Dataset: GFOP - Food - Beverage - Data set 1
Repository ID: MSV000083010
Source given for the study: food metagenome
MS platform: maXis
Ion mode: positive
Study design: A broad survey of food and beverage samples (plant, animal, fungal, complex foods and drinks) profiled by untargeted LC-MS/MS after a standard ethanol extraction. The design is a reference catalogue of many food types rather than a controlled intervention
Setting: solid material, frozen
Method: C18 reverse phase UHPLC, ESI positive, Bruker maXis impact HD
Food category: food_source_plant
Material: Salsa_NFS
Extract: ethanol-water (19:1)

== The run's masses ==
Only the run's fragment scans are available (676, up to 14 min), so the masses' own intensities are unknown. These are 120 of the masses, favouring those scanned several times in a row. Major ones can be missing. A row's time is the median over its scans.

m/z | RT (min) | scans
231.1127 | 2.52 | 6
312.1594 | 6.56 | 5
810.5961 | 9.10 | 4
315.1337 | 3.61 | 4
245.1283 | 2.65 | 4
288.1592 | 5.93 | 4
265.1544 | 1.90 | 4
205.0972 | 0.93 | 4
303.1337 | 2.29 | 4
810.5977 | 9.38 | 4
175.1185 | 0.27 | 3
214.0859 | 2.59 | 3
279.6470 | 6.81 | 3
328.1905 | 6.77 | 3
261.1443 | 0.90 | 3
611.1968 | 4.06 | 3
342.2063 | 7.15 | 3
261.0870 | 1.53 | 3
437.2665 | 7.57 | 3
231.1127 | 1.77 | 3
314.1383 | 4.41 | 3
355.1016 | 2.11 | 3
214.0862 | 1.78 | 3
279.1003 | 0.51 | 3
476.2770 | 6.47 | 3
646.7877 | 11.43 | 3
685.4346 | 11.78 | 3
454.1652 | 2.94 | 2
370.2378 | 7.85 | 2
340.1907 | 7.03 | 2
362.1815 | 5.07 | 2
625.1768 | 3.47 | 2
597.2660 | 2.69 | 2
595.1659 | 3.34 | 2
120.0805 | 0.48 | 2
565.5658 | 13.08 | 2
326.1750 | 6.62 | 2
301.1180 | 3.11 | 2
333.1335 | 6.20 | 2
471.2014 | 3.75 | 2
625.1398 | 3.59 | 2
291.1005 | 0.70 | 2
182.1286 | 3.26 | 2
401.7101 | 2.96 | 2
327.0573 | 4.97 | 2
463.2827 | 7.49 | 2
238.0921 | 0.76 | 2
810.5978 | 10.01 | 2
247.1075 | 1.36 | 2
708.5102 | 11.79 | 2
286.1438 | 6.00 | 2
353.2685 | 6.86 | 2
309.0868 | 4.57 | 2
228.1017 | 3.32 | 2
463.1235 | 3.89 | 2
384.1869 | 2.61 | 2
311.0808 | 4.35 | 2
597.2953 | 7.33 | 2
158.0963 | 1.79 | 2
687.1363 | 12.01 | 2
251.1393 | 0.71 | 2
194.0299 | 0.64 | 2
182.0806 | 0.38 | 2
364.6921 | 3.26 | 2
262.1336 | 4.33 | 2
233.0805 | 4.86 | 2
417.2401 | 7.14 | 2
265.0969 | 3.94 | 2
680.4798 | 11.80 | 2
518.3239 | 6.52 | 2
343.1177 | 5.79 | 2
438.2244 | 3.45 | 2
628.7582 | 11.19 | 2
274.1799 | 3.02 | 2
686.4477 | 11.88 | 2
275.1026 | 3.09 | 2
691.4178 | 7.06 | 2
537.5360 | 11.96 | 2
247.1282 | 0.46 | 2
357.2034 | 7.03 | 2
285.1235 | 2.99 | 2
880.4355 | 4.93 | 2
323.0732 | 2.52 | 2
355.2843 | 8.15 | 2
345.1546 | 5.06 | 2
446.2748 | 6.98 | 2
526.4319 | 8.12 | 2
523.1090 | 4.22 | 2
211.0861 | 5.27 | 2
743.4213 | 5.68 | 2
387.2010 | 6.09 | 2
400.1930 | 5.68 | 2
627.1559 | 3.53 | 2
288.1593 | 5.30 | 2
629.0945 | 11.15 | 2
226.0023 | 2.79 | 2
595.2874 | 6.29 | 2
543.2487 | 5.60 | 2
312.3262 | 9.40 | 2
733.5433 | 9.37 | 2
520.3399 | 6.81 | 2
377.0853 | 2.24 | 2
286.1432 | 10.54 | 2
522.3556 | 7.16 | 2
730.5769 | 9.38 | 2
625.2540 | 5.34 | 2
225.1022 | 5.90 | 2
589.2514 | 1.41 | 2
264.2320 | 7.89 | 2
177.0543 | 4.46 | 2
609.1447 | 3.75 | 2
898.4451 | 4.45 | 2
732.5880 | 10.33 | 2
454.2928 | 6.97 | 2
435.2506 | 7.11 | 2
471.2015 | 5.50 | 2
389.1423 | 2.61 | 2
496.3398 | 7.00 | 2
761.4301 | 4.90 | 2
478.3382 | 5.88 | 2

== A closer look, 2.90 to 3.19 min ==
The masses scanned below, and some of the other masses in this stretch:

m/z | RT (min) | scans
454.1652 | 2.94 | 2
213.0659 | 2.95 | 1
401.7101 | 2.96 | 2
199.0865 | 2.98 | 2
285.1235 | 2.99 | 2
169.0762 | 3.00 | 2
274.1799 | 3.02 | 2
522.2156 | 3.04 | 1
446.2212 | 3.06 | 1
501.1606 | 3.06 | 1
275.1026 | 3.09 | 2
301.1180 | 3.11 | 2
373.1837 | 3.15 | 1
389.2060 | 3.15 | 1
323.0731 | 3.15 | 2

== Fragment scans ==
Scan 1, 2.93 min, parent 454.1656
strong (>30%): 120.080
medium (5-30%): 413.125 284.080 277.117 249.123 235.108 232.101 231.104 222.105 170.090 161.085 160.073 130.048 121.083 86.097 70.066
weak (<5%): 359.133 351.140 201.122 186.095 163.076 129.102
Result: Likely formula C20H27N3O7S ([M+H]+, ion C20H28N3O7S+).
Structure candidates for C20H27N3O7S [M+H]+, most likely first:
- C=CC[S+]([O-])CC(NC(=O)C(Cc1ccccc1)NC(=O)CCC(N)C(=O)O)C(=O)O (in silico), p=16%
- not listed, p=84%
Peak assignments:
- 70.066: C4H8N+
- 86.097: C5H12N+
- 120.080: C8H10N+
- 129.102: C6H13N2O+
- 163.076: C10H11O2+
- 186.095: C9H16NOS+
- 222.105: C11H16N3S+
- 235.108: C12H15N2O3+
- 249.123: C13H17N2O3+
- 277.117: C14H17N2O4+
- 284.080: C9H18NO7S+
- 413.125: C17H23N3O7S+•

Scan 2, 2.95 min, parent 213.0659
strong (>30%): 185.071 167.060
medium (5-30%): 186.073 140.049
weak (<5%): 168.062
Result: Likely formula C12H8N2O2 ([M+H]+, ion C12H9N2O2+).
Structure candidates for C12H8N2O2 [M+H]+, most likely first:
- 9H-pyrido[3,4-b]indole-3-carboxylic acid, O=C(O)c1cc2c(cn1)[nH]c1ccccc12, p=24%
- 1,6-Phenazinediol, O=c1cccc2[nH]c3c(O)cccc3nc1-2, p=5%
- not listed, p=71%
Peak assignments:
- 140.049: C10H6N+ (loss of C2H3NO2)
- 167.060: C11H7N2+ (loss of CH2O2)
- 185.071: C11H9N2O+ (loss of CO)

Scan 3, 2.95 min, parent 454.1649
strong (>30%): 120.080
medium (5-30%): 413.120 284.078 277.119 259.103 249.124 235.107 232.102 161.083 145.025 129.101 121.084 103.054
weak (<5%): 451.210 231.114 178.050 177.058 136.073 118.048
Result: Likely formula C20H27N3O7S ([M+H]+, ion C20H28N3O7S+).
Structure candidates for C20H27N3O7S [M+H]+, most likely first:
- C=CC[S+]([O-])CC(NC(=O)C(Cc1ccccc1)NC(=O)CCC(N)C(=O)O)C(=O)O (in silico), p=16%
- not listed, p=84%
Peak assignments:
- 103.054: C8H7+
- 120.080: C8H10N+
- 145.025: C4H5N2O4+
- 177.058: C7H13O3S+
- 178.050: C9H8NO3+
- 235.107: C12H15N2O3+

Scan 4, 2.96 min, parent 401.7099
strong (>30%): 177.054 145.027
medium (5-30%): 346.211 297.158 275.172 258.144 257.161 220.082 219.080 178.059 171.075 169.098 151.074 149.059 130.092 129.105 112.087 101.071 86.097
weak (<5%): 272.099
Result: By mass alone: 112.087 C5H10N3+, 101.071 C4H9N2O+, 86.097 C5H12N+. Commonly read as 86.097 (leucine or isoleucine immonium), though other structures fit.

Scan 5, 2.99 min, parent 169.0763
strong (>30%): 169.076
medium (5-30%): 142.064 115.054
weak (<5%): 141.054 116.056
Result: Tentatively Norharman, c1ccc2c(c1)[nH]c1cnccc12 (C11H8N2, [M+H]+).
Structure candidates for C11H8N2 [M+H]+, most likely first:
- Norharman, c1ccc2c(c1)[nH]c1cnccc12, p=53%
- 5-Carboline, c1ccc2c(c1)[nH]c1ccncc12, p=4%
- not listed, p=43%
Peak assignments:
- 115.054: C9H7+ (loss of C2H2N2)
- 142.064: C10H8N+ (loss of HCN)
- 169.076: C11H9N2+ precursor

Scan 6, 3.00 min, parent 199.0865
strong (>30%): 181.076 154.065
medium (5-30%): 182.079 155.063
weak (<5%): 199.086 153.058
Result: Likely formula C12H10N2O ([M+H]+, ion C12H11N2O+).
Structure candidates for C12H10N2O [M+H]+, most likely first:
- OCc1nccc2c1[nH]c1ccccc12, p=19%
- 9H-pyrido[3,4-b]indol-3-ylmethanol, OCc1cc2c(cn1)[nH]c1ccccc12, p=12%
- not listed, p=69%
Peak assignments:
- 154.065: C11H8N+ (loss of CH3NO)
- 181.076: C12H9N2+ (loss of H2O)
- 199.086: C12H11N2O+ precursor

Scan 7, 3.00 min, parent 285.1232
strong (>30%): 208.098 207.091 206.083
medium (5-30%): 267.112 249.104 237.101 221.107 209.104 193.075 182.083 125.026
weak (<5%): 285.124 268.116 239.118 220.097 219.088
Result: Likely formula C16H16N2O3 ([M+H]+, ion C16H17N2O3+).
Structure candidates for C16H16N2O3 [M+H]+, most likely first:
- 5-(9H-pyrido[3,4-b]indol-1-yl)pent-4-ene-1,2,3-triol, OCC(O)C(O)C=Cc1nccc2c1[nH]c1ccccc12, p=49%
- Fusarindole D, O=C(CCC(O)CO)c1nccc2c1[nH]c1ccccc12, p=7%
- Fusarindole E, O=C(c1nccc2c1[nH]c1ccccc12)C(O)CCCO, p=5%
- 4-benzo[g]quinoxalin-3-ylbutane-1,1,2-triol, OC(O)C(O)CCc1cnc2cc3ccccc3cc2n1, p=4%
- not listed, p=35%
Peak assignments:
- 193.075: C13H9N2+ (loss of C3H8O3)
- 206.083: C14H10N2+•
- 207.091: C14H11N2+ (loss of C2H6O3)
- 220.097: C12H14NO3+ (loss of C4H3N)
- 221.107: C15H13N2+ (loss of CH2O2 + H2O)
- 237.101: C15H13N2O+ (loss of CH4O2)
- 267.112: C16H15N2O2+ (loss of H2O)
- 285.124: C16H17N2O3+ precursor

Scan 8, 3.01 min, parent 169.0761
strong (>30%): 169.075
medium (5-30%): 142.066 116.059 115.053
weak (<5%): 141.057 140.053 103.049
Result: Composition C11H9N2+; not identified further. A better scan would help confirm this.

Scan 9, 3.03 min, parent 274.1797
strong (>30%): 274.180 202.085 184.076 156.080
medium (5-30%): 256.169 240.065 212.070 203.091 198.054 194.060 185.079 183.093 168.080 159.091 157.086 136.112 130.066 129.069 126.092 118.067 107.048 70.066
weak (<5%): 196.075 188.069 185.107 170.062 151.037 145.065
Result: Mass differences fit H2O to 256.169. By mass alone: 156.080 C11H10N+, 136.112 C9H14N+.

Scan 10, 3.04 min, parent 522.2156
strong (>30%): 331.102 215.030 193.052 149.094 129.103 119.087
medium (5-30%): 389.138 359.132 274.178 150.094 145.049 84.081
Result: By mass alone: 145.049 C6H9O4+, 84.081 C5H10N+. Commonly read as 84.081 (lysine or pipecolate immonium), though other structures fit.

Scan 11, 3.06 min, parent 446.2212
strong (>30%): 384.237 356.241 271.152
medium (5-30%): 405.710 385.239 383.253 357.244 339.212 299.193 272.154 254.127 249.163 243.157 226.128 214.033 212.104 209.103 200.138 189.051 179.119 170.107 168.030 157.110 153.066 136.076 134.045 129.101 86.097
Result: By mass alone: 153.066 C7H9N2O2+.

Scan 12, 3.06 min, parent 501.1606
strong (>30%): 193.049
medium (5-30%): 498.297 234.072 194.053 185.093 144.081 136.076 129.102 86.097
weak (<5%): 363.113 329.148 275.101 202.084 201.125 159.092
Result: Tentatively COc1cc2ccc(=O)oc2cc1OC1OC(COC2OC(C)C(O)C(O)C2O)C(O)C(O)C1O or a related isomer (C22H28O13, [M+H]+). This ion alone may not settle the call.
Peak assignments:
- 193.049: C10H9O4+
- 363.113: C11H23O13+

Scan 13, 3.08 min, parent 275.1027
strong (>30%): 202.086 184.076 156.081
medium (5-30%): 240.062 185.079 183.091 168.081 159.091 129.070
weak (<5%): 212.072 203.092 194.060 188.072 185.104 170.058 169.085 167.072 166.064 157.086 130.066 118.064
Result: Best formula C14H14N2O4 as [M+H]+; not identified further.
Peak assignments:
- 129.070: C10H9+
- 156.081: C11H10N+
- 159.091: C10H11N2+
- 168.081: C12H10N+
- 183.091: C12H11N2+ (loss of C2H4O4)
- 184.076: C12H10NO+ (loss of C2H5NO3)
- 194.060: C13H8NO+
- 202.086: C12H12NO2+ (loss of C2H3NO2)

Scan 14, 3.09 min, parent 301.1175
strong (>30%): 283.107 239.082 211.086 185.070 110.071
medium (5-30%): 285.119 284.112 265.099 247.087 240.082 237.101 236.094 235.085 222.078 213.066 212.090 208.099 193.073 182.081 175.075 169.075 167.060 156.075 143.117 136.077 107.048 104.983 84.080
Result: Tentatively 3,4,5-trihydroxy-1-(9H-pyrido[3,4-b]indol-1-yl)pentan-1-one, O=C(CC(O)C(O)CO)c1nccc2c1[nH]c1ccccc12 (C16H16N2O4, [M+H]+).
Structure candidates for C16H16N2O4 [M+H]+, most likely first:
- 3,4,5-trihydroxy-1-(9H-pyrido[3,4-b]indol-1-yl)pentan-1-one, O=C(CC(O)C(O)CO)c1nccc2c1[nH]c1ccccc12, p=51%
- not listed, p=49%
Peak assignments:
- 84.080: C5H10N+
- 167.060: C11H7N2+
- 175.075: C11H11O2+
- 182.081: C9H12NO3+
- 185.070: C11H9N2O+
- 193.073: C10H11NO3+•
- 211.086: C13H11N2O+ (loss of C3H6O3)
- 213.066: C12H9N2O2+ (loss of C4H8O2)
- 222.078: C14H10N2O+•
- 236.094: C15H12N2O+•
- 239.082: C14H11N2O2+ (loss of C2H6O2)
- 247.087: C16H11N2O+ (loss of 3 H2O)
- 283.107: C16H15N2O3+ (loss of H2O)

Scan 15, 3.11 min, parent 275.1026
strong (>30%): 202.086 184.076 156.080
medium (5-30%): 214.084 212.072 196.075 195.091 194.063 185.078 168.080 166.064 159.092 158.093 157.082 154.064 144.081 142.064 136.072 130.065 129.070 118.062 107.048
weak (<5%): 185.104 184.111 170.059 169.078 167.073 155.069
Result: Formula candidates: C14H15N2O4+, score 0.81. If right, neutral C14H14N2O4, [M+H]+. Assuming C14H15N2O4+: peaks explained: 202.086 C12H12NO2+, 196.075 C13H10NO+, 195.091 C13H11N2+, 184.111 C13H14N+, 184.076 C12H10NO+, 168.080 C12H10N+, 166.064 C12H8N+, 159.092 C10H11N2+, 156.080 C11H10N+, 155.069 C8H11O3+, 154.064 C11H8N+, 144.081 C10H10N+, 130.065 C9H8N+, 129.070 C10H9+, 107.048 C7H7O+.

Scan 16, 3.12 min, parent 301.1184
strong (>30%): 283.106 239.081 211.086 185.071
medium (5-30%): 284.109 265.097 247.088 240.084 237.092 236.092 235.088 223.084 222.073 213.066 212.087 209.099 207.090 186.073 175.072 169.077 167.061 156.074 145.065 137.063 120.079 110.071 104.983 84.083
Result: Tentatively 3,4,5-trihydroxy-1-(9H-pyrido[3,4-b]indol-1-yl)pentan-1-one, O=C(CC(O)C(O)CO)c1nccc2c1[nH]c1ccccc12 (C16H16N2O4, [M+H]+).

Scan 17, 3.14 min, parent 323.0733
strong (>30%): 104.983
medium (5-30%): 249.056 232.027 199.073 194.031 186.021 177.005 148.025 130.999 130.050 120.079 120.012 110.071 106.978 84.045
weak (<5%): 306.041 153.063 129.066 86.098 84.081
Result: Likely gamma-glutamyl-S-allylmercaptocysteine, C=CCSSCC(NC(=O)CCC(N)C(=O)O)C(=O)O (C11H18N2O5S2, [M+H]+).
Structure candidates for C11H18N2O5S2 [M+H]+, most likely first:
- gamma-glutamyl-S-allylmercaptocysteine, C=CCSSCC(NC(=O)CCC(N)C(=O)O)C(=O)O, p=75%
- not listed, p=25%
Peak assignments:
- 84.045: C4H6NO+
- 104.983: C3H5S2+
- 120.012: C3H6NO2S+
- 129.066: C5H9N2O2+
- 130.050: C5H8NO3+
- 130.999: C5H7S2+
- 186.021: C7H8NO3S+
- 194.031: C6H12NO2S2+
- 232.027: C8H10NO5S+ (loss of C3H9NS)

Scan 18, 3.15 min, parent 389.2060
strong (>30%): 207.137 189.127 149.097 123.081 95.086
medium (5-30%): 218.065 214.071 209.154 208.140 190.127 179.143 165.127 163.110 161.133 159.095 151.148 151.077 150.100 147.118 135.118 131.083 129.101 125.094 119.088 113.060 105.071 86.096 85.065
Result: By mass alone: 165.127 C11H17O+, 151.148 C11H19+, 123.081 C8H11O+, 95.086 C7H11+, 85.065 C5H9O+.

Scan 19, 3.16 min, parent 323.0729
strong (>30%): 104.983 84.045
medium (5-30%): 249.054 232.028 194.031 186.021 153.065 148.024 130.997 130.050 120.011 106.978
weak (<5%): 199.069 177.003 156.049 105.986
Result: Likely gamma-glutamyl-S-allylmercaptocysteine, C=CCSSCC(NC(=O)CCC(N)C(=O)O)C(=O)O (C11H18N2O5S2, [M+H]+).
Structure candidates for C11H18N2O5S2 [M+H]+, most likely first:
- gamma-glutamyl-S-allylmercaptocysteine, C=CCSSCC(NC(=O)CCC(N)C(=O)O)C(=O)O, p=75%
- not listed, p=25%
Peak assignments:
- 84.045: C4H6NO+
- 104.983: C3H5S2+
- 120.011: C3H6NO2S+
- 130.050: C5H8NO3+
- 148.024: C4H6NO5+
- 153.065: C7H9N2O2+
- 177.003: C6H9O2S2+
- 186.021: C7H8NO3S+
- 194.031: C6H12NO2S2+
- 232.028: C8H10NO5S+ (loss of C3H9NS)
- 249.054: C8H13N2O5S+ (loss of C3H6S)

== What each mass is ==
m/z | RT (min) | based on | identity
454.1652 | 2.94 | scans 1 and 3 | probably C20H27N3O7S [M+H]+
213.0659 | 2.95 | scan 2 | probably C12H8N2O2 [M+H]+
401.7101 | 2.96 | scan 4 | not assigned
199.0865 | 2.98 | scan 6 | probably C12H10N2O [M+H]+
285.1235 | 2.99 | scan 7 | probably C16H16N2O3 [M+H]+
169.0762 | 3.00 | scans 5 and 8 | tentatively Norharman, C11H8N2 [M+H]+
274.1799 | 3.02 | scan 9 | not assigned
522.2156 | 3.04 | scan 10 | not assigned
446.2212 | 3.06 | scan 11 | not assigned
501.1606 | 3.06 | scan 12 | tentatively COc1cc2ccc(=O)oc2cc1OC1OC(COC2OC(C)C(O)C(O)C2O)C(O)C(O)C1O or an isomer, C22H28O13 [M+H]+
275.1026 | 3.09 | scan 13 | probably C14H14N2O4 [M+H]+
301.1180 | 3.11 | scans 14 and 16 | tentatively 3,4,5-trihydroxy-1-(9H-pyrido[3,4-b]indol-1-yl)pentan-1-one, C16H16N2O4 [M+H]+
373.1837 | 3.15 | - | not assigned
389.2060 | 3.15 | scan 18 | not assigned
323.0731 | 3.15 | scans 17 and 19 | likely gamma-glutamyl-S-allylmercaptocysteine, C11H18N2O5S2 [M+H]+